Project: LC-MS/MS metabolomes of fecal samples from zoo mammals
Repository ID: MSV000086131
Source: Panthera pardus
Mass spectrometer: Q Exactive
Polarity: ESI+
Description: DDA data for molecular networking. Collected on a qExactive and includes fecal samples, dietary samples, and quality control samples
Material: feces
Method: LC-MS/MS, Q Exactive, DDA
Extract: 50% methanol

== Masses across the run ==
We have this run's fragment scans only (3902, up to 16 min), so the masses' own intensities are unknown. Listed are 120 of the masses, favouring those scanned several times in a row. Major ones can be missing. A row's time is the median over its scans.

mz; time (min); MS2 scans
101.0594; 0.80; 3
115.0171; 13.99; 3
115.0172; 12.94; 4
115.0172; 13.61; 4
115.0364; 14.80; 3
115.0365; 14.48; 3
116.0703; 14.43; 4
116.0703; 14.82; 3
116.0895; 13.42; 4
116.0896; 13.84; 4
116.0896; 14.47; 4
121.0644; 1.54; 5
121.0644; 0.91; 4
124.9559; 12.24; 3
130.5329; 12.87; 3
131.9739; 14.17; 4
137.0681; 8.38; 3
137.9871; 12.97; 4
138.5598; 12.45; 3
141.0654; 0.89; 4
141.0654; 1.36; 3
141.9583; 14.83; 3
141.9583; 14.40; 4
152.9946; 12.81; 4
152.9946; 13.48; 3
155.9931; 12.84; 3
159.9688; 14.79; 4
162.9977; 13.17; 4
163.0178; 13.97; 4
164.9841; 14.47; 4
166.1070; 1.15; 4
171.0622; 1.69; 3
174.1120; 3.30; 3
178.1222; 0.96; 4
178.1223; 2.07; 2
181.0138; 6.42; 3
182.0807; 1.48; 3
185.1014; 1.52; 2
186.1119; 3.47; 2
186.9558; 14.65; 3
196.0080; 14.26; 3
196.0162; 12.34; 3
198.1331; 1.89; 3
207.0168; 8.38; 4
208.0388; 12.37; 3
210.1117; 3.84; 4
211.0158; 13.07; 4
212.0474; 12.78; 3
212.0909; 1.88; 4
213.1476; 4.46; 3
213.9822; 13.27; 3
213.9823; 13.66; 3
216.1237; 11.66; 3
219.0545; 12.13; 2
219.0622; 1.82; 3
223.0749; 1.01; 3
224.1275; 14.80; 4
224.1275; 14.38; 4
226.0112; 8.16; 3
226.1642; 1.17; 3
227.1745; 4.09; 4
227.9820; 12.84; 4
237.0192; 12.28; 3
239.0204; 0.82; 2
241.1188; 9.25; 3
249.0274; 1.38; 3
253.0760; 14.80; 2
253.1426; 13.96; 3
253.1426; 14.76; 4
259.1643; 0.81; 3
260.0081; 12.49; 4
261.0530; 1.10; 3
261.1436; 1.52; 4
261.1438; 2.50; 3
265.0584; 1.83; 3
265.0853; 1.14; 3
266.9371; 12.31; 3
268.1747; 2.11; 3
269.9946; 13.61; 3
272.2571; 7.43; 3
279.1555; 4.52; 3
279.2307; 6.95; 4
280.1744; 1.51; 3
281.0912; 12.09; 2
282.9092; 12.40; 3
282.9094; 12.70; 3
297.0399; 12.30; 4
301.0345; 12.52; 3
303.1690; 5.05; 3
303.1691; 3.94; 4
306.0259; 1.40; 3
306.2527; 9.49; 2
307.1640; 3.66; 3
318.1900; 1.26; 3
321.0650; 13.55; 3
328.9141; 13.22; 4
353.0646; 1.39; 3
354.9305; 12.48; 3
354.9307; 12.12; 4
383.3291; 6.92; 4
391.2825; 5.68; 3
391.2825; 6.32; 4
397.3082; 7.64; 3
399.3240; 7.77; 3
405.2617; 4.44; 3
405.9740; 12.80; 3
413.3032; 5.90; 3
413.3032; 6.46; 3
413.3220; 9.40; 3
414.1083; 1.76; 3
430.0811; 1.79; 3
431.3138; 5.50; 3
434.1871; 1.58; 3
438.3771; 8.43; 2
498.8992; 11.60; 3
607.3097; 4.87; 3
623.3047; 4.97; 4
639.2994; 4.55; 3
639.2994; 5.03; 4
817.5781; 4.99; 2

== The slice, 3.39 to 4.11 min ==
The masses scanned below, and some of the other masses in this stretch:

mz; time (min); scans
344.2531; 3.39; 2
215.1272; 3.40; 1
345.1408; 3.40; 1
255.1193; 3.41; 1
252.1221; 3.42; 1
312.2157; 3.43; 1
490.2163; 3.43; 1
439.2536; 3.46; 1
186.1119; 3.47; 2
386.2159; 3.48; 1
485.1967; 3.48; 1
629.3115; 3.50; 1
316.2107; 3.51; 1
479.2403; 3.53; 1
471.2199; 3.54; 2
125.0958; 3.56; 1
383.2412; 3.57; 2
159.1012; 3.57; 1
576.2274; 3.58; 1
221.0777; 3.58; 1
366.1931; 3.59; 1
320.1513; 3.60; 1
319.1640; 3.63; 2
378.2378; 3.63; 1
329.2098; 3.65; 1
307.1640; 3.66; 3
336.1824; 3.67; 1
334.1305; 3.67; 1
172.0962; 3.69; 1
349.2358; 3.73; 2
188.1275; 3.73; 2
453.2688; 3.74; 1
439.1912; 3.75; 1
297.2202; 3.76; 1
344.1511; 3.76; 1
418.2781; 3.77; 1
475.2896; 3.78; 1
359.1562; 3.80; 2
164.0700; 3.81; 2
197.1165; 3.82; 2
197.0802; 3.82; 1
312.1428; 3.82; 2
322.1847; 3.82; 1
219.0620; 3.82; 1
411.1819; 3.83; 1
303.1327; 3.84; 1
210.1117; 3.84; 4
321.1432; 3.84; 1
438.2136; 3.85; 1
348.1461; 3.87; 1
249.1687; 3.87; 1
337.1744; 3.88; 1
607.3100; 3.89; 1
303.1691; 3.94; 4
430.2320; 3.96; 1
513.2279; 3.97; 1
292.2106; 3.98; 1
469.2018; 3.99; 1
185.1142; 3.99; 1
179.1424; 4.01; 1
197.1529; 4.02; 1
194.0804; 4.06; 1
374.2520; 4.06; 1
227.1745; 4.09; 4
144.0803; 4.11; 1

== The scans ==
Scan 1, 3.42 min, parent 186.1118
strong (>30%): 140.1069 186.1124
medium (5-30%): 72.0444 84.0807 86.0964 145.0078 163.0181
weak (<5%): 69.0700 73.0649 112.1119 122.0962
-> Level 3: related to the [M+H]+ ion of 2-methyl-2-(piperidin-1-yl)propanoic acid, CC(C)(C(=O)O)N1CCCCC1, with +O -H2 (+13.9793 Da). Likely C9H15NO3, observed as [M+H]+. The link is tentative.
Peak assignments:
- m/z 186.1124 precursor
- m/z 140.1069 C8H14NO+ (loss of CH2O2)
- m/z 86.0964 C5H12N+
- m/z 84.0807 C5H10N+
- m/z 72.0444 C3H6NO+
- m/z 69.0700 C5H9+

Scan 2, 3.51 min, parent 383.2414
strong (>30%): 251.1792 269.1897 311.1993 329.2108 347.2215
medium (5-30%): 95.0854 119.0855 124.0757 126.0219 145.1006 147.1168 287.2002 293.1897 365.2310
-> Composition C21H35O6+; not identified further. Estimated probability 1.00. Likely class: Steroids and steroid derivatives.
Peak assignments:
- m/z 365.2310 C21H33O5+ (loss of H2O)
- m/z 347.2215 C21H31O4+ (loss of 2 H2O)
- m/z 329.2108 C21H29O3+ (loss of 3 H2O)
- m/z 311.1993 C21H27O2+
- m/z 293.1897 C21H25O+
- m/z 287.2002 C19H27O2+
- m/z 269.1897 C19H25O+
- m/z 251.1792 C19H23+
- m/z 147.1168 C11H15+
- m/z 145.1006 C11H13+
- m/z 119.0855 C9H11+
- m/z 95.0854 C7H11+

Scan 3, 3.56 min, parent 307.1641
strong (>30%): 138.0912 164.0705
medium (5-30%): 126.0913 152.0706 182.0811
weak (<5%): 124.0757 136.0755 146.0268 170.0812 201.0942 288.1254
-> Composition C16H23N2O4+; not identified further. Estimated probability 0.99.
Peak assignments:
- m/z 182.0811 C9H12NO3+
- m/z 164.0705 C9H10NO2+
- m/z 152.0706 C8H10NO2+
- m/z 138.0912 C8H12NO+
- m/z 136.0755 C8H10NO+
- m/z 126.0913 C7H12NO+

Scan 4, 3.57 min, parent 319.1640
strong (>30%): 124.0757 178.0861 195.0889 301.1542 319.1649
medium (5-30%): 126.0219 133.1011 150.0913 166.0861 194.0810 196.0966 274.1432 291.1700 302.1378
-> Composition C17H23N2O4+; not identified further. Estimated probability 0.98.
Peak assignments:
- m/z 319.1649 precursor
- m/z 302.1378 C17H20NO4+ (loss of NH3)
- m/z 301.1542 C17H21N2O3+ (loss of H2O)
- m/z 291.1700 C16H23N2O3+ (loss of CO)
- m/z 274.1432 C16H20NO3+ (loss of CH3NO)
- m/z 196.0966 C10H14NO3+
- m/z 195.0889 C10H13NO3+•
- m/z 194.0810 C10H12NO3+
- m/z 178.0861 C10H12NO2+
- m/z 166.0861 C9H12NO2+
- m/z 150.0913 C9H12NO+
- m/z 133.1011 C10H13+
- m/z 124.0757 C7H10NO+

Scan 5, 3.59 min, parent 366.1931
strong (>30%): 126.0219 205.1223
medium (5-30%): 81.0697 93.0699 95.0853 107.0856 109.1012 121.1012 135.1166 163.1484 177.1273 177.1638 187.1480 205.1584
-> Ion formula probably C16H32NO6S+. Estimated probability 0.72.
Peak assignments:
- m/z 205.1584 C14H21O+
- m/z 205.1223 C13H17O2+
- m/z 187.1480 C14H19+
- m/z 177.1638 C13H21+
- m/z 177.1273 C12H17O+
- m/z 163.1484 C12H19+
- m/z 135.1166 C10H15+
- m/z 126.0219 C2H8NO3S+
- m/z 121.1012 C9H13+
- m/z 109.1012 C8H13+
- m/z 107.0856 C8H11+
- m/z 95.0853 C7H11+
- m/z 93.0699 C7H9+
- m/z 81.0697 C6H9+

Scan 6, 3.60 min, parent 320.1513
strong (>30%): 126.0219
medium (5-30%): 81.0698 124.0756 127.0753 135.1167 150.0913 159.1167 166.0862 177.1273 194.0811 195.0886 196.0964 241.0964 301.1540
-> Ion formula probably C14H26NO5S+. This scan alone may not settle the call. Estimated probability 0.84.
Peak assignments:
- m/z 196.0964 C10H14NO3+
- m/z 177.1273 C12H17O+
- m/z 166.0862 C9H12NO2+
- m/z 159.1167 C12H15+
- m/z 150.0913 C9H12NO+
- m/z 135.1167 C10H15+
- m/z 127.0753 C7H11O2+
- m/z 126.0219 C2H8NO3S+
- m/z 124.0756 C7H10NO+
- m/z 81.0698 C6H9+

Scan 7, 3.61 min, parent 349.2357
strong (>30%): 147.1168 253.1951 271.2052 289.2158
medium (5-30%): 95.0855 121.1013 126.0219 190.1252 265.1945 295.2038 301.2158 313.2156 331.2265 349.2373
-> Composition C21H33O4+; not identified further. Estimated probability 1.00.
Peak assignments:
- m/z 349.2373 precursor
- m/z 331.2265 C21H31O3+ (loss of H2O)
- m/z 313.2156 C21H29O2+ (loss of 2 H2O)
- m/z 301.2158 C20H29O2+ (loss of CH4O2)
- m/z 289.2158 C19H29O2+ (loss of C2H4O2)
- m/z 271.2052 C19H27O+ (loss of C2H6O3)
- m/z 265.1945 C20H25+
- m/z 253.1951 C19H25+
- m/z 147.1168 C11H15+
- m/z 121.1013 C9H13+
- m/z 95.0855 C7H11+

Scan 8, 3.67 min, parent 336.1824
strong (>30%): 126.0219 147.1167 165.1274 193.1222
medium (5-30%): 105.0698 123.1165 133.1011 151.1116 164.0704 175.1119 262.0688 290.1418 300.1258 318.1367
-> C15H30NO5S+; most likely C15H29NO5S as [M+H]+. No structure assigned. This scan alone may not settle the call. Estimated probability 0.88.
Peak assignments:
- m/z 290.1418 C13H24NO4S+ (loss of C2H6O)
- m/z 193.1222 C12H17O2+
- m/z 175.1119 C12H15O+
- m/z 165.1274 C11H17O+
- m/z 164.0704 C9H10NO2+
- m/z 151.1116 C10H15O+
- m/z 147.1167 C11H15+
- m/z 133.1011 C10H13+
- m/z 126.0219 C2H8NO3S+
- m/z 123.1165 C9H15+
- m/z 105.0698 C8H9+

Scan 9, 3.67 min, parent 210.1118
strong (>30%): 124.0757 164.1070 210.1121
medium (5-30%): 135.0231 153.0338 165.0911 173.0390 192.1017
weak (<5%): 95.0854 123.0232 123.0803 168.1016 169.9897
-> C11H16NO3+; most likely C11H15NO3 as [M+H]+. No structure assigned. Estimated probability 0.76.
Peak assignments:
- m/z 210.1121 precursor
- m/z 192.1017 C11H14NO2+ (loss of H2O)
- m/z 168.1016 C9H14NO2+ (loss of C2H2O)
- m/z 165.0911 C10H13O2+ (loss of CH3NO)
- m/z 164.1070 C10H14NO+ (loss of CH2O2)
- m/z 124.0757 C7H10NO+ (loss of C4H6O2)
- m/z 123.0803 C8H11O+ (loss of C3H5NO2)

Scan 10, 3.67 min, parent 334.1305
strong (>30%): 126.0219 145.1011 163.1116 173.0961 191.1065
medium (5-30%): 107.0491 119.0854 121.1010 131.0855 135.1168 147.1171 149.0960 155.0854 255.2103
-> C14H24NO6S+; most likely C14H23NO6S as [M+H]+. No structure assigned. Estimated probability 0.76.
Peak assignments:
- m/z 191.1065 C12H15O2+
- m/z 173.0961 C12H13O+
- m/z 163.1116 C11H15O+
- m/z 155.0854 C12H11+
- m/z 149.0960 C10H13O+
- m/z 147.1171 C11H15+
- m/z 145.1011 C11H13+
- m/z 135.1168 C10H15+
- m/z 131.0855 C10H11+
- m/z 126.0219 C2H8NO3S+
- m/z 121.1010 C9H13+
- m/z 119.0854 C9H11+
- m/z 107.0491 C7H7O+

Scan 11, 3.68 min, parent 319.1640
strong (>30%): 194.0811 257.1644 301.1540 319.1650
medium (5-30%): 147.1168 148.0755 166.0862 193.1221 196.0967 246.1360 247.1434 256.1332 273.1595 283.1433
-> C17H23N2O4+; most likely C17H22N2O4 as [M+H]+. No structure assigned. This scan alone may not settle the call. Estimated probability 0.77.
Peak assignments:
- m/z 319.1650 precursor
- m/z 301.1540 C17H21N2O3+ (loss of H2O)
- m/z 283.1433 C17H19N2O2+ (loss of 2 H2O)
- m/z 273.1595 C16H21N2O2+ (loss of CH2O2)
- m/z 257.1644 C16H21N2O+ (loss of CH2O3)
- m/z 256.1332 C16H18NO2+ (loss of CH5NO2)
- m/z 247.1434 C14H19N2O2+ (loss of C3H4O2)
- m/z 246.1360 C14H18N2O2+•
- m/z 196.0967 C10H14NO3+
- m/z 194.0811 C10H12NO3+
- m/z 193.1221 C12H17O2+
- m/z 166.0862 C9H12NO2+
- m/z 148.0755 C9H10NO+
- m/z 147.1168 C11H15+
Ranked candidates for C17H22N2O4 [M+H]+:
- CCc1c(Cc2[nH]c(C(=O)O)c(C)c2CC)[nH]c(C(=O)O)c1C, p=0.21
- not listed, p=0.79

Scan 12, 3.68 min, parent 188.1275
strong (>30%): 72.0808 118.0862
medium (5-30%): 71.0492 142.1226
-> C9H18NO3+; most likely C9H17NO3 as [M+H]+. No structure assigned. Estimated probability 0.98. Likely class: Carboxylic acids and derivatives.
Peak assignments:
- m/z 142.1226 C8H16NO+ (loss of CH2O2)
- m/z 118.0862 C5H12NO2+ (loss of C4H6O)
- m/z 72.0808 C4H10N+
- m/z 71.0492 C4H7O+
Ranked candidates for C9H17NO3 [M+H]+:
- 2-(butanoylamino)pentanoic acid, CCCC(=O)NC(CCC)C(=O)O, p=0.06
- 3-methyl-2-(2-methylpropanoylamino)butanoic acid, CC(C)C(=O)NC(C(=O)O)C(C)C, p=0.06
- Val-C4:0, CCCC(=O)NC(C(=O)O)C(C)C (in silico), p=0.04
- not listed, p=0.84

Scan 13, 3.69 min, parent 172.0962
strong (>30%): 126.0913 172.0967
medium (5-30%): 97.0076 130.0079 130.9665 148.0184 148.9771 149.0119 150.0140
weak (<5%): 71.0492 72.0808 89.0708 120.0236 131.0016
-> C8H14NO3+; most likely C8H13NO3 as [M+H]+. No structure assigned.

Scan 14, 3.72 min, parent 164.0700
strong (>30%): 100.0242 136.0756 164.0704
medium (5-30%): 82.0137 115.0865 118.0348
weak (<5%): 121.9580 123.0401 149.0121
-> Composition C9H10NO2+; not identified further. This ion alone may not settle the call. Estimated probability 0.98.
Peak assignments:
- m/z 164.0704 precursor
- m/z 136.0756 C8H10NO+ (loss of CO)

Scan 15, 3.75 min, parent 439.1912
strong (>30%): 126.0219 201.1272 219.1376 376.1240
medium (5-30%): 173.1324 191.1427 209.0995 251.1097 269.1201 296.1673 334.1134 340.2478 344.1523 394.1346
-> Neutral losses: C2H7N to 394.1346. Small ions: 173.1324 C13H17+. Tentative formulas, best first: C18H35N2O6S2+, score 0.29. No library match.

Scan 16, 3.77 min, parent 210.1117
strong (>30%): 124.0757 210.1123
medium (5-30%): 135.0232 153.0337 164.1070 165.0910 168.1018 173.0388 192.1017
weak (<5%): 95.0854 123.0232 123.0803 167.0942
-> C11H16NO3+; most likely C11H15NO3 as [M+H]+. No structure assigned. Estimated probability 0.76.
Peak assignments:
- m/z 210.1123 precursor
- m/z 192.1017 C11H14NO2+ (loss of H2O)
- m/z 168.1018 C9H14NO2+ (loss of C2H2O)
- m/z 165.0910 C10H13O2+ (loss of CH3NO)
- m/z 164.1070 C10H14NO+ (loss of CH2O2)
- m/z 124.0757 C7H10NO+ (loss of C4H6O2)
- m/z 123.0803 C8H11O+ (loss of C3H5NO2)

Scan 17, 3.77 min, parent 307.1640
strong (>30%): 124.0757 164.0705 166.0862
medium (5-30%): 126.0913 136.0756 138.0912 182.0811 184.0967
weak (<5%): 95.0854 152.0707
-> Ion formula probably C16H23N2O4+. This ion alone may not settle the call. Estimated probability 0.85.
Peak assignments:
- m/z 184.0967 C9H14NO3+
- m/z 182.0811 C9H12NO3+
- m/z 166.0862 C9H12NO2+
- m/z 164.0705 C9H10NO2+
- m/z 152.0707 C8H10NO2+
- m/z 138.0912 C8H12NO+
- m/z 136.0756 C8H10NO+
- m/z 126.0913 C7H12NO+
- m/z 124.0757 C7H10NO+

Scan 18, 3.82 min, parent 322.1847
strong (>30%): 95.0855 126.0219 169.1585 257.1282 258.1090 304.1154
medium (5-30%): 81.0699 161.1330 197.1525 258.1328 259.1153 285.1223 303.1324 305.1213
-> Ion formula probably C14H28NO7+. This spectrum alone may not be enough to confirm it.

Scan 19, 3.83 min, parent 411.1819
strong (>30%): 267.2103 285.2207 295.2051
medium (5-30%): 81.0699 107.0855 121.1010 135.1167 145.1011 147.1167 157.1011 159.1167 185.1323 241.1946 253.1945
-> Small ions: 159.1167 C12H15+, 157.1011 C12H13+, 147.1167 C11H15+, 145.1011 C11H13+, 135.1167 C10H15+, 121.1010 C9H13+, 107.0855 C8H11+, 81.0699 C6H9+. Tentative formulas, best first: C21H31O6S+, score 0.42. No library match.

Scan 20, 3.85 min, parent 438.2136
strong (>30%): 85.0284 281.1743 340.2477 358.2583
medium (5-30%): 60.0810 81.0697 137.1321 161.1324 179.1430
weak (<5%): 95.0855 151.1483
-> Ion formula probably C19H36NO8S+. Estimated probability 0.66.
Peak assignments:
- m/z 358.2583 C19H36NO5+ (loss of SO3)
- m/z 340.2477 C19H34NO4+ (loss of H2O4S)
- m/z 281.1743 C16H25O4+
- m/z 179.1430 C12H19O+
- m/z 161.1324 C12H17+
- m/z 151.1483 C11H19+
- m/z 137.1321 C10H17+
- m/z 95.0855 C7H11+
- m/z 85.0284 C4H5O2+
- m/z 81.0697 C6H9+
- m/z 60.0810 C3H10N+

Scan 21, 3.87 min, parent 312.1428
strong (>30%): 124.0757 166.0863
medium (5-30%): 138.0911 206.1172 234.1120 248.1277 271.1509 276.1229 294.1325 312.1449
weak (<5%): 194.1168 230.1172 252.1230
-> Composition C15H22NO6+; not identified further. Estimated probability 0.99.
Peak assignments:
- m/z 312.1449 precursor
- m/z 294.1325 C15H20NO5+ (loss of H2O)
- m/z 276.1229 C15H18NO4+ (loss of 2 H2O)
- m/z 248.1277 C14H18NO3+ (loss of CH2O2 + H2O)
- m/z 234.1120 C13H16NO3+ (loss of C2H6O3)
- m/z 206.1172 C12H16NO2+
- m/z 194.1168 C11H16NO2+
- m/z 166.0863 C9H12NO2+
- m/z 138.0911 C8H12NO+
- m/z 124.0757 C7H10NO+

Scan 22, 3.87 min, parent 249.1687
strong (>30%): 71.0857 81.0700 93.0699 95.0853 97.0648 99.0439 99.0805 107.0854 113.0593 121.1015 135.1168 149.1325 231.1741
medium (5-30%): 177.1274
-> Ion formula probably C12H25O5+. Estimated probability 0.80.
Peak assignments:
- m/z 177.1274 C12H17O+
- m/z 149.1325 C11H17+
- m/z 135.1168 C10H15+
- m/z 121.1015 C9H13+
- m/z 113.0593 C6H9O2+
- m/z 107.0854 C8H11+
- m/z 99.0805 C6H11O+
- m/z 99.0439 C5H7O2+
- m/z 97.0648 C6H9O+
- m/z 95.0853 C7H11+
- m/z 93.0699 C7H9+
- m/z 81.0700 C6H9+
- m/z 71.0857 C5H11+

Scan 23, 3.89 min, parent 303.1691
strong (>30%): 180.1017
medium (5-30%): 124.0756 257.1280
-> Ion formula probably C17H23N2O3+. Estimated probability 0.53.
Peak assignments:
- m/z 257.1280 C15H17N2O2+ (loss of C2H6O)
- m/z 180.1017 C10H14NO2+
- m/z 124.0756 C7H10NO+

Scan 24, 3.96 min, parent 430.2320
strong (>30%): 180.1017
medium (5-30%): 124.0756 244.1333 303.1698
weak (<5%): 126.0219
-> Ion formula probably C23H32N3O5+. Estimated probability 0.85.
Peak assignments:
- m/z 303.1698 C17H23N2O3+
- m/z 244.1333 C15H18NO2+
- m/z 180.1017 C10H14NO2+
- m/z 124.0756 C7H10NO+

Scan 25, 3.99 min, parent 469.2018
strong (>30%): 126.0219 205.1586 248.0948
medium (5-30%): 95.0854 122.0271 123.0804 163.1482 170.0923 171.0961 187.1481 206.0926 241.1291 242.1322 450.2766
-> Small ions: 170.0923 C7H12N3O2+, 163.1482 C12H19+, 123.0804 C8H11O+, 95.0854 C7H11+. Formula: undetermined. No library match.

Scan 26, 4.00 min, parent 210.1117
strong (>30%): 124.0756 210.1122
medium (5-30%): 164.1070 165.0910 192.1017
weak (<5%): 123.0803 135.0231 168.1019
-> Composition C11H16NO3+; not identified further. Estimated probability 1.00.
Peak assignments:
- m/z 210.1122 precursor
- m/z 192.1017 C11H14NO2+ (loss of H2O)
- m/z 168.1019 C9H14NO2+ (loss of C2H2O)
- m/z 165.0910 C10H13O2+ (loss of CH3NO)
- m/z 164.1070 C10H14NO+ (loss of CH2O2)
- m/z 124.0756 C7H10NO+ (loss of C4H6O2)
- m/z 123.0803 C8H11O+ (loss of C3H5NO2)

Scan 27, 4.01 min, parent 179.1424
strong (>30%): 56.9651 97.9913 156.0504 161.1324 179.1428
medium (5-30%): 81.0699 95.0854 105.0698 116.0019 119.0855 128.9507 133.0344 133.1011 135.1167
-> Composition C12H19O+; not identified further. Much of the strong signal is not assigned to this ion.

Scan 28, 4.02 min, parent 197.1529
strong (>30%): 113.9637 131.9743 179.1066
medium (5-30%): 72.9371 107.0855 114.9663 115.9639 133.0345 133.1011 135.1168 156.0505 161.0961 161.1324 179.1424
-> Composition C12H21O2+; not identified further. This scan alone may not settle the call. Much of the strong signal is not assigned to this ion.

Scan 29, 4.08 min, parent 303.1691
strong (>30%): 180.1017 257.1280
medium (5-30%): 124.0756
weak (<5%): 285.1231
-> Ion formula probably C17H23N2O3+. Estimated probability 0.75.
Peak assignments:
- m/z 257.1280 C15H17N2O2+ (loss of C2H6O)
- m/z 180.1017 C10H14NO2+
- m/z 124.0756 C7H10NO+

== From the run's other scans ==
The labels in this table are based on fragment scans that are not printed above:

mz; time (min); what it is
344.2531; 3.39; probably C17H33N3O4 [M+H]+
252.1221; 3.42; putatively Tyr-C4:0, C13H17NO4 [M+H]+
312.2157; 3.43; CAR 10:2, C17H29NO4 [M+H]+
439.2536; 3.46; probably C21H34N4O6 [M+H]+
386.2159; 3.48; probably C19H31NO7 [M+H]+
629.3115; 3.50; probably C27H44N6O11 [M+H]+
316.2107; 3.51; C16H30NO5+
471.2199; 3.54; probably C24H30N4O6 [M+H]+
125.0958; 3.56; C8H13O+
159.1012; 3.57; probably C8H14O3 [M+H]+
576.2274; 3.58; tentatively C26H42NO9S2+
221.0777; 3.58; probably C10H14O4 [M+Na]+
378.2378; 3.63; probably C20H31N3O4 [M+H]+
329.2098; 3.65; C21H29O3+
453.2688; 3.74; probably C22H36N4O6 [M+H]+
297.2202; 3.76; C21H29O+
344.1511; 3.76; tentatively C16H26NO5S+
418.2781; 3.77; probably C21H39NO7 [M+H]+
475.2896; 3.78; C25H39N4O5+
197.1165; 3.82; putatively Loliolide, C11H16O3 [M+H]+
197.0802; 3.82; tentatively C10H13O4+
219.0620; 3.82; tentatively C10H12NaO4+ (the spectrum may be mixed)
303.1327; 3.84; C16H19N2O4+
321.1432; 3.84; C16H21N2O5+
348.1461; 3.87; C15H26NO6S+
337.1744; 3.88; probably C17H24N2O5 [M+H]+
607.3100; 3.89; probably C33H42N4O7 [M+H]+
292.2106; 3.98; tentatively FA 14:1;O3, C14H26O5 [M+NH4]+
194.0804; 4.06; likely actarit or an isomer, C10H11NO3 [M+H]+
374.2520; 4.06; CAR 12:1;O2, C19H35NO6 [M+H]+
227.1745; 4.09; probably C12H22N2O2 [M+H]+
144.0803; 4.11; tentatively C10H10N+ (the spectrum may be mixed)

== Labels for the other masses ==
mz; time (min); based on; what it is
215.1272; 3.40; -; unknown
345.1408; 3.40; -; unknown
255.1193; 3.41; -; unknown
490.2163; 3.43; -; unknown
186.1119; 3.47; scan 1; probably C9H15NO3 [M+H]+
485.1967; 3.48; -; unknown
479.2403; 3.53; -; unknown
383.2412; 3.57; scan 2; C21H35O6+
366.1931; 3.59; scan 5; tentatively C16H32NO6S+
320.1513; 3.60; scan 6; tentatively C14H26NO5S+
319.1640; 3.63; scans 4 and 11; probably C17H22N2O4 [M+H]+
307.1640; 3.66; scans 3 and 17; C16H23N2O4+
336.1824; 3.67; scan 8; probably C15H29NO5S [M+H]+
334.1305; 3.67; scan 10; probably C14H23NO6S [M+H]+
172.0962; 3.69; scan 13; probably C8H13NO3 [M+H]+
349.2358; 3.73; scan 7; C21H33O4+
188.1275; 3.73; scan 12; probably C9H17NO3 [M+H]+
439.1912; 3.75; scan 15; unknown
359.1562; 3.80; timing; probably [M+Na]+ of the molecule that gives 337.1744 (C17H24N2O5)
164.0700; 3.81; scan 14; probably C9H10NO2+
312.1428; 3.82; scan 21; C15H22NO6+
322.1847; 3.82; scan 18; tentatively C14H28NO7+
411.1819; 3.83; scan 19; unknown
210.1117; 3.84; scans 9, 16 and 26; probably C11H15NO3 [M+H]+
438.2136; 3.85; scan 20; tentatively C19H36NO8S+
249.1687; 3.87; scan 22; tentatively C12H25O5+
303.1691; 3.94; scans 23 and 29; tentatively C17H23N2O3+
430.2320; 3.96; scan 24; tentatively C23H32N3O5+
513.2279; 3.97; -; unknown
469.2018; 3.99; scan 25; unknown
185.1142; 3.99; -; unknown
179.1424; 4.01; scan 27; probably C12H19O+ (the spectrum may be mixed)
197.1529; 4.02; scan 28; probably C12H21O2+ (the spectrum may be mixed)

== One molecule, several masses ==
- At 3.88 min, 2 masses probably come from one molecule, C17H24N2O5: 337.1744 [M+H]+ and 359.1562 [M+Na]+.